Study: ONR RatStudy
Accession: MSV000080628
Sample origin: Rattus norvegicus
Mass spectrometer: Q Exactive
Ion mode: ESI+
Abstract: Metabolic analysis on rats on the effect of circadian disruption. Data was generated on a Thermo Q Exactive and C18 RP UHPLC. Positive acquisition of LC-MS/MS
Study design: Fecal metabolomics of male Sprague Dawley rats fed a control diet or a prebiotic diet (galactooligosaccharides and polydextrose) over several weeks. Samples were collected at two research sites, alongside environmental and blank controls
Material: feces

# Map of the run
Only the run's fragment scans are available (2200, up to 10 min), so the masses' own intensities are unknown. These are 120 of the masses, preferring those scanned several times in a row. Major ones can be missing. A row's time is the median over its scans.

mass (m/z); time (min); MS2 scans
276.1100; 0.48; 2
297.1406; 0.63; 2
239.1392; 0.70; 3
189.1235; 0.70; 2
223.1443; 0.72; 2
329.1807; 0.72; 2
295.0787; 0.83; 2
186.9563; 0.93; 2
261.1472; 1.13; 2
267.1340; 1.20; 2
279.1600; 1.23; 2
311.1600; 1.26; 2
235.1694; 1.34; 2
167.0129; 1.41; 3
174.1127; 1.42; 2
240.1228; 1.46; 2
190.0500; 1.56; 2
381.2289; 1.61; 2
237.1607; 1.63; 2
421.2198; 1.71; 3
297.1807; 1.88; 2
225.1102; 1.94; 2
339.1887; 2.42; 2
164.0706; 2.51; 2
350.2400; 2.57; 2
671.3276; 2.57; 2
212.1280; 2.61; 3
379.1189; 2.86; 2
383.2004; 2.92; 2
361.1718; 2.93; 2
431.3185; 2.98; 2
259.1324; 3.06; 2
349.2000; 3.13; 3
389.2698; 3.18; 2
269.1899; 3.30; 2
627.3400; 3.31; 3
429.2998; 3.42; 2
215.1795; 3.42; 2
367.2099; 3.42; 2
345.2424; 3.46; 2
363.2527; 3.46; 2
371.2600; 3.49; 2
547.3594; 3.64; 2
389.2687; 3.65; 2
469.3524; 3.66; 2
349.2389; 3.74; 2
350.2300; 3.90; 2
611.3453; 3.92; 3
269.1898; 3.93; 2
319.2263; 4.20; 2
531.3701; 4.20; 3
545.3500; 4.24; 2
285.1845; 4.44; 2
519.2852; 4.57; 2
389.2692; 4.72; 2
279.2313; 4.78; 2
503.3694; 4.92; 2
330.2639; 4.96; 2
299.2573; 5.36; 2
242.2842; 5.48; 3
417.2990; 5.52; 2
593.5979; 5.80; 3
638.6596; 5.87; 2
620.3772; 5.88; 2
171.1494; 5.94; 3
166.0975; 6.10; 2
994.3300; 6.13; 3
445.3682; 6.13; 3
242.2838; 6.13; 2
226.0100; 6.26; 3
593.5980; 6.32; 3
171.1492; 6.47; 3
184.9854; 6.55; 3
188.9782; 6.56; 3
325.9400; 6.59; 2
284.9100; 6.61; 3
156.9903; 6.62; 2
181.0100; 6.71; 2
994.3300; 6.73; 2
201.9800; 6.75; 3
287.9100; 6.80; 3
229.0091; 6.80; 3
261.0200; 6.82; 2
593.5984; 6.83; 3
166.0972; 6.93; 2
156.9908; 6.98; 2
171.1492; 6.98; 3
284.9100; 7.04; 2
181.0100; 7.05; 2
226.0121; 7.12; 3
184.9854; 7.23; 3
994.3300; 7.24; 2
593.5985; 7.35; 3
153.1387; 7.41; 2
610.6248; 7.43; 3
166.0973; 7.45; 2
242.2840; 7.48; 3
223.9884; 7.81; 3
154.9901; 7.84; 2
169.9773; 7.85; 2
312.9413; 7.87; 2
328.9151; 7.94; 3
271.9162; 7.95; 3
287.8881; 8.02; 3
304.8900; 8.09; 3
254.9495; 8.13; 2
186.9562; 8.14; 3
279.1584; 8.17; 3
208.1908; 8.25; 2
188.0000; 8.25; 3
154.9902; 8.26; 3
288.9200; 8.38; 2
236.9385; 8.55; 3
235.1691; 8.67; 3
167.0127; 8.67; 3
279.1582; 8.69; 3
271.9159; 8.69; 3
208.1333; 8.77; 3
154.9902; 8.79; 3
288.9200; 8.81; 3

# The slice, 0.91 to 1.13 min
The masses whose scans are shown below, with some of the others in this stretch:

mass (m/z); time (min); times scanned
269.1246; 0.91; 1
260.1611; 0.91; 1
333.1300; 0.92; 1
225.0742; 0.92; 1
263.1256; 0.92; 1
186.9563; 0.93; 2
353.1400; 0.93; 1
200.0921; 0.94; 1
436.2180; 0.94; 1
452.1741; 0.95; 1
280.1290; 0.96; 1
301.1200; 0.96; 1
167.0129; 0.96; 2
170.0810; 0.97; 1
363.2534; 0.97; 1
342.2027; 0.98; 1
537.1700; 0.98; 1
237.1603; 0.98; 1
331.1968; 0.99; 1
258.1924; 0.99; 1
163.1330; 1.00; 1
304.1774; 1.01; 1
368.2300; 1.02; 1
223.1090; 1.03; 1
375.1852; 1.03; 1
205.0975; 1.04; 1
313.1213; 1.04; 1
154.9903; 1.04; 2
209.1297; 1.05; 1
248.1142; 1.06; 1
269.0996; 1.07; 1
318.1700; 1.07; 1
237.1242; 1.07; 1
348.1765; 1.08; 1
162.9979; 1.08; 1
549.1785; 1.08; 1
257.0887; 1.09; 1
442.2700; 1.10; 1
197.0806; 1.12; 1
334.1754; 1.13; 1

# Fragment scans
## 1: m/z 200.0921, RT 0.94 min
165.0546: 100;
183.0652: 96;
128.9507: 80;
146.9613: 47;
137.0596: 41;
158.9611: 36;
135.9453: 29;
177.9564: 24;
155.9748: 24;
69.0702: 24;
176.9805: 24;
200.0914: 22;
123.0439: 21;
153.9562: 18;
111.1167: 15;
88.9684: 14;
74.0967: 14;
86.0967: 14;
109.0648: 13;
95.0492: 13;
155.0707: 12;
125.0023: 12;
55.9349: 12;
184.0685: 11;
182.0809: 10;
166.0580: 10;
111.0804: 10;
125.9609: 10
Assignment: Composition C9H14NO4+; not identified further.

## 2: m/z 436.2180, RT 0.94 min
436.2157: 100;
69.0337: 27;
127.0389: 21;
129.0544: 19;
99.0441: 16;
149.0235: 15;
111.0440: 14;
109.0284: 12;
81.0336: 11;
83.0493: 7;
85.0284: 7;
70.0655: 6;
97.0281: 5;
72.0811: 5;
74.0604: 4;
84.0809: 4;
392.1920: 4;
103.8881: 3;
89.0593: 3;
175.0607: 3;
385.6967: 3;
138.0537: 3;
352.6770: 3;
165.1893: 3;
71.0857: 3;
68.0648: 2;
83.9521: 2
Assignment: Best ion formula, uncertain: C19H34NO10+. Estimated probability 0.53.
Peaks: m/z 69.0337 C4H5O+; m/z 70.0655 C4H8N+; m/z 71.0857 C5H11+; m/z 72.0811 C4H10N+; m/z 74.0604 C3H8NO+; m/z 81.0336 C5H5O+; m/z 83.0493 C5H7O+; m/z 84.0809 C5H10N+; m/z 85.0284 C4H5O2+; m/z 89.0593 C4H9O2+; m/z 97.0281 C5H5O2+; m/z 99.0441 C5H7O2+; m/z 109.0284 C6H5O2+; m/z 111.0440 C6H7O2+; m/z 127.0389 C6H7O3+; m/z 129.0544 C6H9O3+; m/z 138.0537 C7H8NO2+; m/z 149.0235 C8H5O3+; m/z 175.0607 C7H11O5+; m/z 392.1920 C17H30NO9+; m/z 436.2157 precursor

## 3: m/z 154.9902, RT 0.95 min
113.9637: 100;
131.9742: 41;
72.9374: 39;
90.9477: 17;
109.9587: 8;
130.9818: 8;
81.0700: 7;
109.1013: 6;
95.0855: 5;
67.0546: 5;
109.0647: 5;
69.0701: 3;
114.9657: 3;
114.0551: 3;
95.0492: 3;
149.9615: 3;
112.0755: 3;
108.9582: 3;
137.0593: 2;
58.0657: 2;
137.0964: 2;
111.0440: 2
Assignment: Reads as inorganic or metal-containing ion. Estimated probability 0.80.

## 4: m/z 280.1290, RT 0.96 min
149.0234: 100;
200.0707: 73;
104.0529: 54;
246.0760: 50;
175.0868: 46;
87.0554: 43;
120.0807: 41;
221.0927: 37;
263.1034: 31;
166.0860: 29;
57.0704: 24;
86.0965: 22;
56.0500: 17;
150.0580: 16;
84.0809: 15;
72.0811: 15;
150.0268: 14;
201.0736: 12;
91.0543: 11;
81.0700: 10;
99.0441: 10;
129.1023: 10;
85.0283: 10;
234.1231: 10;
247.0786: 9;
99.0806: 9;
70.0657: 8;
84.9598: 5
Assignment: Likely asparaginyl-phenylalanine, NC(=O)CC(N)C(=O)NC(Cc1ccccc1)C(=O)O or a close isomer (C13H17N3O4, [M+H]+). Estimated probability 0.83. Likely class: Carboxylic acids and derivatives.
Peaks: m/z 56.0500 C3H6N+; m/z 57.0704 C4H9+; m/z 70.0657 C4H8N+; m/z 72.0811 C4H10N+; m/z 81.0700 C6H9+; m/z 84.0809 C5H10N+; m/z 85.0283 C4H5O2+; m/z 86.0965 C5H12N+; m/z 87.0554 C3H7N2O+; m/z 91.0543 C7H7+; m/z 99.0441 C5H7O2+; m/z 99.0806 C6H11O+; m/z 120.0807 C8H10N+; m/z 129.1023 C6H13N2O+; m/z 149.0234 C8H5O3+; m/z 166.0860 C9H12NO2+; m/z 175.0868 C10H11N2O+; m/z 200.0707 C12H10NO2+; m/z 221.0927 C11H13N2O3+; m/z 234.1231 C12H16N3O2+; m/z 263.1034 C13H15N2O4+

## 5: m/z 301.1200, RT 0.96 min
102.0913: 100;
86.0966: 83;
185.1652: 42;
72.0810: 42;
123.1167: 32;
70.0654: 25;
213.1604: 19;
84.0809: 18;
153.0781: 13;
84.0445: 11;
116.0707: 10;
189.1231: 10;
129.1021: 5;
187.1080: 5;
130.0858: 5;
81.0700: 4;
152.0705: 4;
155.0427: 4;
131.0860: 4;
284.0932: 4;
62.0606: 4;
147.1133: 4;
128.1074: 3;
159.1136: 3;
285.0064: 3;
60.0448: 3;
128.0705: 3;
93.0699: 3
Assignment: Tentative formulas, best first: C13H21N2O4S+ 0.54. The first would be C13H20N2O4S as [M+H]+. Under C13H21N2O4S+: peaks explained: 284.0932 C13H18NO4S+, 213.1604 C11H21N2O2+, 189.1231 C8H17N2O3+, 187.1080 C8H15N2O3+, 185.1652 C10H21N2O+, 152.0705 C8H10NO2+, 131.0860 C10H11+, 130.0858 C6H12NO2+, 129.1021 C6H13N2O+, 123.1167 C9H15+, 116.0707 C5H10NO2+, 102.0913 C5H12NO+, 86.0966 C5H12N+, 84.0809 C5H10N+, 84.0445 C4H6NO+, 81.0700 C6H9+, 72.0810 C4H10N+, 70.0654 C4H8N+.

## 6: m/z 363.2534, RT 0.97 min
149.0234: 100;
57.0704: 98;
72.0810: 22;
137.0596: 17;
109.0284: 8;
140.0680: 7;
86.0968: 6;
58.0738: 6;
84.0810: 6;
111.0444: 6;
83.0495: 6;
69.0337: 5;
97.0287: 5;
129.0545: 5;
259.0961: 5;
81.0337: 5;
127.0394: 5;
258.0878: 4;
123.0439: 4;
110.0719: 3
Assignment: [M+H]+ of C22H34O4; a weak lead is Diisoheptyl phthalate, CC(C)CCCCOC(=O)c1ccccc1C(=O)OCCCCC(C)C or something close to it. Estimated probability 0.50. Likely class: Benzene and substituted derivatives.
Peaks: m/z 57.0704 C4H9+; m/z 69.0337 C4H5O+; m/z 81.0337 C5H5O+; m/z 83.0495 C5H7O+; m/z 97.0287 C5H5O2+; m/z 109.0284 C6H5O2+; m/z 111.0444 C6H7O2+; m/z 127.0394 C6H7O3+; m/z 129.0545 C6H9O3+; m/z 137.0596 C8H9O2+; m/z 149.0234 C8H5O3+

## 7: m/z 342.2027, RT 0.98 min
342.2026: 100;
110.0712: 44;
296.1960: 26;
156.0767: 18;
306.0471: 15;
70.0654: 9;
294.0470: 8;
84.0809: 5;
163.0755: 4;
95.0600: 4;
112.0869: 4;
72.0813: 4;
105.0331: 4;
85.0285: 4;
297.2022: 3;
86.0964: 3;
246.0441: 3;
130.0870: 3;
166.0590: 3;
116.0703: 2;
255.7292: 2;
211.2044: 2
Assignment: Best ion formula, uncertain: C16H28N3O5+. A better scan would help confirm this. Estimated probability 0.68.
Ranked candidates for C16H27N3O5 [M+H]+: O=C(CC(O)CCCCCCCO)NC(Cc1cnc[nH]1)C(=O)O (in silico): 11%; not listed: 89%
Peaks: m/z 70.0654 C4H8N+; m/z 72.0813 C4H10N+; m/z 84.0809 C5H10N+; m/z 85.0285 C4H5O2+; m/z 86.0964 C5H12N+; m/z 95.0600 C5H7N2+; m/z 105.0331 C7H5O+; m/z 110.0712 C5H8N3+; m/z 112.0869 C5H10N3+; m/z 116.0703 C5H10NO2+; m/z 130.0870 C6H12NO2+; m/z 156.0767 C6H10N3O2+; m/z 163.0755 C10H11O2+; m/z 296.1960 C15H26N3O3+; m/z 342.2026 precursor

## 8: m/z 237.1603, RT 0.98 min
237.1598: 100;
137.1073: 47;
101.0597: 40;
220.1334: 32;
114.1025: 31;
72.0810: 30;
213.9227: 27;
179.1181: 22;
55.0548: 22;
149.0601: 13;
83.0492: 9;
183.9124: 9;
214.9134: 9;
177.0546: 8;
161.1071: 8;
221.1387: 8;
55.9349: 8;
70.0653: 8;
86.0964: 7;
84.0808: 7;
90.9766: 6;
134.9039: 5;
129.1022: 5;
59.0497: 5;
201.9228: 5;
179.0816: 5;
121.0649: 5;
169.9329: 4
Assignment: Likely formula C13H20N2O2 ([M+H]+, ion C13H21N2O2+). Estimated probability 0.73.
Peaks: m/z 55.0548 C4H7+; m/z 59.0497 C3H7O+; m/z 70.0653 C4H8N+; m/z 72.0810 C4H10N+; m/z 83.0492 C5H7O+; m/z 84.0808 C5H10N+; m/z 86.0964 C5H12N+; m/z 101.0597 C5H9O2+; m/z 121.0649 C8H9O+; m/z 129.1022 C6H13N2O+; m/z 137.1073 C8H13N2+; m/z 149.0601 C9H9O2+; m/z 161.1071 C10H13N2+; m/z 179.0816 C9H11N2O2+; m/z 179.1181 C10H15N2O+; m/z 220.1334 C13H18NO2+; m/z 237.1598 precursor

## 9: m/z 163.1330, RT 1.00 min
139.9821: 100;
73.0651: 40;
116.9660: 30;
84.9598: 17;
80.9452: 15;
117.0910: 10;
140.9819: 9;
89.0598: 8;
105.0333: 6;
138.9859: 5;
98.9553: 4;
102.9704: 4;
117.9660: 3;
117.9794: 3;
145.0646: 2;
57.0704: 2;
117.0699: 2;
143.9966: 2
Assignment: Composition C8H19O3+; not identified further. Some main peaks are unassigned, so the spectrum may be mixed.

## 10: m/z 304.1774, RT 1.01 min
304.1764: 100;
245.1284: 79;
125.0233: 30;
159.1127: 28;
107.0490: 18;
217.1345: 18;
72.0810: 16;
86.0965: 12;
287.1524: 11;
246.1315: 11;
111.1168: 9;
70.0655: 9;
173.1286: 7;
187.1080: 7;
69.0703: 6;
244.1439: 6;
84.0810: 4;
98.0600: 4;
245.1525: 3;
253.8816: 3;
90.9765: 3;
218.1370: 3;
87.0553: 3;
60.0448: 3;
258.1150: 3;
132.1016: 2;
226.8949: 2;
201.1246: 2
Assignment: Best ion formula, uncertain: C15H22N5O2+. Estimated probability 0.68.
Ranked candidates for C15H21N5O2 [M+H]+: N=C(N)NCCCC1NC(=O)C(Cc2ccccc2)NC1=O: 35%; not listed: 65%
Peaks: m/z 69.0703 C5H9+; m/z 70.0655 C4H8N+; m/z 72.0810 C4H10N+; m/z 84.0810 C5H10N+; m/z 86.0965 C5H12N+; m/z 98.0600 C5H8NO+; m/z 107.0490 C7H7O+; m/z 111.1168 C8H15+; m/z 159.1127 C7H15N2O2+; m/z 173.1286 C8H17N2O2+; m/z 217.1345 C13H17N2O+; m/z 244.1439 C14H18N3O+; m/z 245.1284 C14H17N2O2+; m/z 287.1524 C15H19N4O2+; m/z 304.1764 precursor

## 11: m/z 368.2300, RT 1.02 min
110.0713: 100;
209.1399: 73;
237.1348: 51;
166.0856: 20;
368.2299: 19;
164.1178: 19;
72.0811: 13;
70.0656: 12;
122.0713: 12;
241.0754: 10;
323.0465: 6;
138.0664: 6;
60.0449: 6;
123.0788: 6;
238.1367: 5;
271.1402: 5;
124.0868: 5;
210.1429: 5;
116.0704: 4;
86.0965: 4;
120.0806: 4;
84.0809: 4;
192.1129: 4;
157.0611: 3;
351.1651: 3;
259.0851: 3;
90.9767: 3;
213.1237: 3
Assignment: Likely formula C17H29N5O4 ([M+H]+, ion C17H30N5O4+). Estimated probability 0.95.
Ranked candidates for C17H29N5O4 [M+H]+: CC(C)CC(NC(=O)C(NC(=O)C(N)Cc1cnc[nH]1)C(C)C)C(=O)O: 6%; CCC(C)C(NC(=O)C(NC(=O)C(N)Cc1cnc[nH]1)C(C)C)C(=O)O: 5%; not listed: 89%
Peaks: m/z 60.0449 C2H6NO+; m/z 70.0656 C4H8N+; m/z 72.0811 C4H10N+; m/z 84.0809 C5H10N+; m/z 86.0965 C5H12N+; m/z 110.0713 C5H8N3+; m/z 116.0704 C5H10NO2+; m/z 120.0806 C8H10N+; m/z 122.0713 C6H8N3+; m/z 124.0868 C6H10N3+; m/z 138.0664 C6H8N3O+; m/z 164.1178 C9H14N3+; m/z 166.0856 C9H12NO2+; m/z 209.1399 C10H17N4O+; m/z 237.1348 C11H17N4O2+; m/z 271.1402 C11H19N4O4+; m/z 368.2299 precursor

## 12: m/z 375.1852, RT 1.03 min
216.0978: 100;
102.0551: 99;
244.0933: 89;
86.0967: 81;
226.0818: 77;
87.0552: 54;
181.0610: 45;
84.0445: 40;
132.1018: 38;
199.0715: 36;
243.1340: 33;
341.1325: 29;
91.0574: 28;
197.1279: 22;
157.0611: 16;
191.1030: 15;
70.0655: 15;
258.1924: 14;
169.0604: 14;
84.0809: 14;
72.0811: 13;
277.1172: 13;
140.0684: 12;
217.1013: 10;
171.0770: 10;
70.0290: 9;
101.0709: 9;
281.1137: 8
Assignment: [M+H]+ of C15H26N4O7; a weak lead is Asn-Glu-Ile, CCC(C)C(NC(=O)C(CCC(=O)O)NC(=O)C(N)CC(N)=O)C(=O)O or something close to it. Estimated probability 0.52.
Ranked candidates for C15H26N4O7 [M+H]+: Asn-Glu-Ile, CCC(C)C(NC(=O)C(CCC(=O)O)NC(=O)C(N)CC(N)=O)C(=O)O: 34%; Asn-Glu-Leu, CC(C)CC(NC(=O)C(CCC(=O)O)NC(=O)C(N)CC(N)=O)C(=O)O: 3%; not listed: 63%
Peaks: m/z 70.0290 C3H4NO+; m/z 70.0655 C4H8N+; m/z 72.0811 C4H10N+; m/z 84.0445 C4H6NO+; m/z 84.0809 C5H10N+; m/z 86.0967 C5H12N+; m/z 87.0552 C3H7N2O+; m/z 101.0709 C4H9N2O+; m/z 102.0551 C4H8NO2+; m/z 132.1018 C6H14NO2+; m/z 157.0611 C6H9N2O3+; m/z 169.0604 C7H9N2O3+; m/z 171.0770 C7H11N2O3+; m/z 181.0610 C8H9N2O3+; m/z 191.1030 C7H15N2O4+; m/z 197.1279 C10H17N2O2+; m/z 199.0715 C8H11N2O4+; m/z 216.0978 C8H14N3O4+; m/z 226.0818 C9H12N3O4+; m/z 243.1340 C11H19N2O4+; m/z 244.0933 C9H14N3O5+; m/z 277.1172 C14H17N2O4+; m/z 281.1137 C13H17N2O5+

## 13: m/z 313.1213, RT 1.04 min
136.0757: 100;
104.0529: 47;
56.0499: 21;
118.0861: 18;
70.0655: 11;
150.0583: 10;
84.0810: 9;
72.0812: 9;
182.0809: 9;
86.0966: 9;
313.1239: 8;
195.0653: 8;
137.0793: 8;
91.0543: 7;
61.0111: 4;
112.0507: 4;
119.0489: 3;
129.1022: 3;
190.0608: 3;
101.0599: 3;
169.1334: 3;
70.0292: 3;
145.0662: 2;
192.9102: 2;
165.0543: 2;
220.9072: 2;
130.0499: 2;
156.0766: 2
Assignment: [M+H]+ of C14H20N2O4S; a weak lead is Methionyl-tyrosine, CSCCC(N)C(=O)NC(Cc1ccc(O)cc1)C(=O)O or something close to it. Estimated probability 0.59. Likely class: Carboxylic acids and derivatives.
Peaks: m/z 56.0499 C3H6N+; m/z 70.0655 C4H8N+; m/z 72.0812 C4H10N+; m/z 84.0810 C5H10N+; m/z 86.0966 C5H12N+; m/z 91.0543 C7H7+; m/z 104.0529 C4H10NS+; m/z 118.0861 C5H12NO2+; m/z 136.0757 C8H10NO+; m/z 150.0583 C5H12NO2S+; m/z 182.0809 C9H12NO3+; m/z 195.0653 C10H11O4+; m/z 313.1239 precursor

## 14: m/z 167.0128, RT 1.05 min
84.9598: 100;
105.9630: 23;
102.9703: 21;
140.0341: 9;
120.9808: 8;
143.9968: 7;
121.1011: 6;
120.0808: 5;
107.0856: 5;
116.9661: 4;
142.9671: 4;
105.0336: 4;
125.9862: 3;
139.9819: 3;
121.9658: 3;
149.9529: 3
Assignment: Reads as inorganic or metal-containing ion. Estimated probability 0.80.

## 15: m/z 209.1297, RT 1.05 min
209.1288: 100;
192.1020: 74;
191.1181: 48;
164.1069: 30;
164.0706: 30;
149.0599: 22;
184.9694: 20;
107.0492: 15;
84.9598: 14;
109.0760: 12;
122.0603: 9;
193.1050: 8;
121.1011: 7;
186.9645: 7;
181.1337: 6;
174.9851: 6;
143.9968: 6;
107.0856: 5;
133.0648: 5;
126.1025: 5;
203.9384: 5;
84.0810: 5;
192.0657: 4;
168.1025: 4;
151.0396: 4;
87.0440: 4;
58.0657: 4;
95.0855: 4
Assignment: Best ion formula, uncertain: C11H17N2O2+. A better scan would help confirm this. Estimated probability 0.80.
Peaks: m/z 58.0657 C3H8N+; m/z 84.0810 C5H10N+; m/z 87.0440 C4H7O2+; m/z 95.0855 C7H11+; m/z 107.0492 C7H7O+; m/z 107.0856 C8H11+; m/z 109.0760 C6H9N2+; m/z 121.1011 C9H13+; m/z 122.0603 C7H8NO+; m/z 133.0648 C9H9O+; m/z 149.0599 C9H9O2+; m/z 164.0706 C9H10NO2+; m/z 164.1069 C10H14NO+; m/z 168.1025 C9H14NO2+; m/z 181.1337 C10H17N2O+; m/z 191.1181 C11H15N2O+; m/z 192.1020 C11H14NO2+; m/z 209.1288 precursor

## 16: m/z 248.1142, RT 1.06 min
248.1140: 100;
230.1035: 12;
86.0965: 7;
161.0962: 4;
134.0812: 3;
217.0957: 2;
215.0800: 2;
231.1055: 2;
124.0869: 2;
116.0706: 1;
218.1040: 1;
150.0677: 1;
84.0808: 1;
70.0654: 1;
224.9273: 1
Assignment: Best ion formula, uncertain: C10H18NO6+. Another ion of the same compound would help confirm this. Estimated probability 0.52.
Peaks: m/z 70.0654 C4H8N+; m/z 84.0808 C5H10N+; m/z 86.0965 C5H12N+; m/z 116.0706 C5H10NO2+; m/z 134.0812 C5H12NO3+; m/z 218.1040 C9H16NO5+; m/z 230.1035 C10H16NO5+; m/z 248.1140 precursor

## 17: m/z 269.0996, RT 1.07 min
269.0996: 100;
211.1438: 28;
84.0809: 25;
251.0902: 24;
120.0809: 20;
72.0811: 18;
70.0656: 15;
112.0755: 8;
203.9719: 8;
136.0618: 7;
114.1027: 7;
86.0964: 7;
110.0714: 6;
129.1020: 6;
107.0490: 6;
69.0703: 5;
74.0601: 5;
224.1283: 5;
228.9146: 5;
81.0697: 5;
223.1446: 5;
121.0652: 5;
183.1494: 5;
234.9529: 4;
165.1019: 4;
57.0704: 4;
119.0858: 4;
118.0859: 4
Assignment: Losses from the precursor: H2O to 251.0902. Low-mass fragments fit 120.0809 C8H10N+, 119.0858 C9H11+, 118.0859 C5H12NO2+, 86.0964 C5H12N+, 84.0809 C5H10N+, 81.0697 C6H9+, 74.0601 C3H8NO+, 72.0811 C4H10N+, 70.0656 C4H8N+, 69.0703 C5H9+, 57.0704 C4H9+.

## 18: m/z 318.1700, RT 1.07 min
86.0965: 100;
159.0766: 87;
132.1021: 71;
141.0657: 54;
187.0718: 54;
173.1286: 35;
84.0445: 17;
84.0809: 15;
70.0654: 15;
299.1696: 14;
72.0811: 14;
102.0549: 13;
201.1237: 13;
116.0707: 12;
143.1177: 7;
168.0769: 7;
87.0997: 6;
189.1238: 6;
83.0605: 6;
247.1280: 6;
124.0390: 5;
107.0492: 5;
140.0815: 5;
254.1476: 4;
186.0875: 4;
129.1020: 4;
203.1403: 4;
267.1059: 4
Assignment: Low-mass fragments fit 116.0707 C5H10NO2+, 102.0549 C4H8NO2+, 86.0965 C5H12N+, 84.0809 C5H10N+, 84.0445 C4H6NO+, 83.0605 C4H7N2+, 72.0811 C4H10N+, 70.0654 C4H8N+.

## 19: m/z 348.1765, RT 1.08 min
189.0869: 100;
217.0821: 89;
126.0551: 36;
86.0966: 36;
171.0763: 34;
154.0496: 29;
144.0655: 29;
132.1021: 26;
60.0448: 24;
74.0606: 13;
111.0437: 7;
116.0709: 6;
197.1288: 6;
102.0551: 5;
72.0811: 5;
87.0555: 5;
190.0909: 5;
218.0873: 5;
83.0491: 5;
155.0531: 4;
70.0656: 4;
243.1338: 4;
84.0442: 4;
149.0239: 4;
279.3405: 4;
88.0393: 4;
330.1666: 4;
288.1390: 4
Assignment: [M+H]+ of C14H25N3O7; a weak lead is Thr-Asp-Ile, CCC(C)C(NC(=O)C(CC(=O)O)NC(=O)C(N)C(C)O)C(=O)O or something close to it. A better scan would help confirm this. Estimated probability 0.51.
Ranked candidates for C14H25N3O7 [M+H]+: Thr-Asp-Ile, CCC(C)C(NC(=O)C(CC(=O)O)NC(=O)C(N)C(C)O)C(=O)O: 24%; Thr-Asp-Leu, CC(C)CC(NC(=O)C(CC(=O)O)NC(=O)C(N)C(C)O)C(=O)O: 8%; not listed: 68%
Peaks: m/z 60.0448 C2H6NO+; m/z 70.0656 C4H8N+; m/z 72.0811 C4H10N+; m/z 74.0606 C3H8NO+; m/z 83.0491 C5H7O+; m/z 84.0442 C4H6NO+; m/z 86.0966 C5H12N+; m/z 87.0555 C3H7N2O+; m/z 102.0551 C4H8NO2+; m/z 111.0437 C6H7O2+; m/z 116.0709 C5H10NO2+; m/z 126.0551 C6H8NO2+; m/z 132.1021 C6H14NO2+; m/z 144.0655 C6H10NO3+; m/z 149.0239 C8H5O3+; m/z 154.0496 C7H8NO3+; m/z 171.0763 C7H11N2O3+; m/z 189.0869 C7H13N2O4+; m/z 197.1288 C10H17N2O2+; m/z 217.0821 C8H13N2O5+; m/z 243.1338 C11H19N2O4+

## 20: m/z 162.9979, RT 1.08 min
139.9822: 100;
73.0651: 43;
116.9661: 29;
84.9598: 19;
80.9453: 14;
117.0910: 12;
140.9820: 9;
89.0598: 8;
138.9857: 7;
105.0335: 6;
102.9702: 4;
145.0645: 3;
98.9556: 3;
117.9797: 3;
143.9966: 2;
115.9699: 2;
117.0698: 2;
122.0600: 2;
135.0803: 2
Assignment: Reads as inorganic or metal-containing ion. Estimated probability 0.80.

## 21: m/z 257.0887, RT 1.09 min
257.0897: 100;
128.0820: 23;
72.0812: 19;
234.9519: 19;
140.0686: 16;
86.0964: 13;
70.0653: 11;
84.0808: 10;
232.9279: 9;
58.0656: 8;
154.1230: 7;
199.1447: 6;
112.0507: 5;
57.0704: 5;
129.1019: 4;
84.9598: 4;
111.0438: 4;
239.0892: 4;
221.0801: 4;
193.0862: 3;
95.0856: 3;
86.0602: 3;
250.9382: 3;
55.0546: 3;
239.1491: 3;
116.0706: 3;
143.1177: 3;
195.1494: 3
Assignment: Losses from the precursor: C2H8NO4P to 116.0706. Low-mass fragments fit 116.0706 C5H10NO2+, 95.0856 C7H11+, 86.0964 C5H12N+, 86.0602 C4H8NO+, 84.0808 C5H10N+, 72.0812 C4H10N+, 70.0653 C4H8N+, 58.0656 C3H8N+, 57.0704 C4H9+, 55.0546 C4H7+.

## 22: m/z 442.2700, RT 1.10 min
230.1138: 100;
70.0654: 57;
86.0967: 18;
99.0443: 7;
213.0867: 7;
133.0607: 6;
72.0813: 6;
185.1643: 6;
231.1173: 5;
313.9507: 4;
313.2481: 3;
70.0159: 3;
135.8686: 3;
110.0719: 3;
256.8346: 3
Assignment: Best ion formula, uncertain: C20H36N5O6+. A better scan would help confirm this. Estimated probability 0.55.
Peaks: m/z 70.0654 C4H8N+; m/z 72.0813 C4H10N+; m/z 86.0967 C5H12N+; m/z 99.0443 C5H7O2+; m/z 133.0607 C4H9N2O3+; m/z 185.1643 C10H21N2O+; m/z 213.0867 C9H13N2O4+; m/z 230.1138 C9H16N3O4+

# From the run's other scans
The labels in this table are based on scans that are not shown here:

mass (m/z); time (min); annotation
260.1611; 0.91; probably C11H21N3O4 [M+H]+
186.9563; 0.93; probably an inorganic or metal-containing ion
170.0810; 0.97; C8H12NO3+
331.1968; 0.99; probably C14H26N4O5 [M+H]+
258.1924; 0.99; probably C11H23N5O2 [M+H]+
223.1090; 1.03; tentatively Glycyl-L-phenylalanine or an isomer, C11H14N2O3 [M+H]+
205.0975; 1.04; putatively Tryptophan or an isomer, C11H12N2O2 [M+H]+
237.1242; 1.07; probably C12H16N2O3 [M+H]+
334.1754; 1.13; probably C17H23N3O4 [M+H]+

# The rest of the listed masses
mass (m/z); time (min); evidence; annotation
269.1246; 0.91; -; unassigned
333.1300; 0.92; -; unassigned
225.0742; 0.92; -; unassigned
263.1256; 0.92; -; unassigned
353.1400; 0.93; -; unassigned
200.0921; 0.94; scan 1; probably C9H14NO4+
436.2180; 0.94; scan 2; tentatively C19H34NO10+
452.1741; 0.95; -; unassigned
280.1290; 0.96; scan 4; likely asparaginyl-phenylalanine or an isomer, C13H17N3O4 [M+H]+
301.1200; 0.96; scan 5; unassigned
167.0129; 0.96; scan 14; probably an inorganic or metal-containing ion
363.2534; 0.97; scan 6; tentatively Diisoheptyl phthalate or an isomer, C22H34O4 [M+H]+, usually a lab contaminant
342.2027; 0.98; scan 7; tentatively C16H28N3O5+
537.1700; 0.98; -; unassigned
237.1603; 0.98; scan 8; probably C13H20N2O2 [M+H]+
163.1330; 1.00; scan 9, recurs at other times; probably C8H19O3+ (the spectrum may be mixed) (perhaps background, or a peak's tail)
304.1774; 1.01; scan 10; tentatively C15H22N5O2+
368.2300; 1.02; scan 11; probably C17H29N5O4 [M+H]+
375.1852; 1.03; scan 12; tentatively Asn-Glu-Ile or an isomer, C15H26N4O7 [M+H]+
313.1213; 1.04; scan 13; tentatively Methionyl-tyrosine or an isomer, C14H20N2O4S [M+H]+
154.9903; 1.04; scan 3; probably an inorganic or metal-containing ion
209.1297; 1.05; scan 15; tentatively C11H17N2O2+
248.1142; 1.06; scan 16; tentatively C10H18NO6+
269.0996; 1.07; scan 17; unassigned
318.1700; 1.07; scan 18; unassigned
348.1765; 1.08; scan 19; tentatively Thr-Asp-Ile or an isomer, C14H25N3O7 [M+H]+
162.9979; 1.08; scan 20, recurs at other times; probably an inorganic or metal-containing ion (perhaps background, or a peak's tail)
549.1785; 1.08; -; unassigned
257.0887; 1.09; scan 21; unassigned
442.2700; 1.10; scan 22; tentatively C20H36N5O6+
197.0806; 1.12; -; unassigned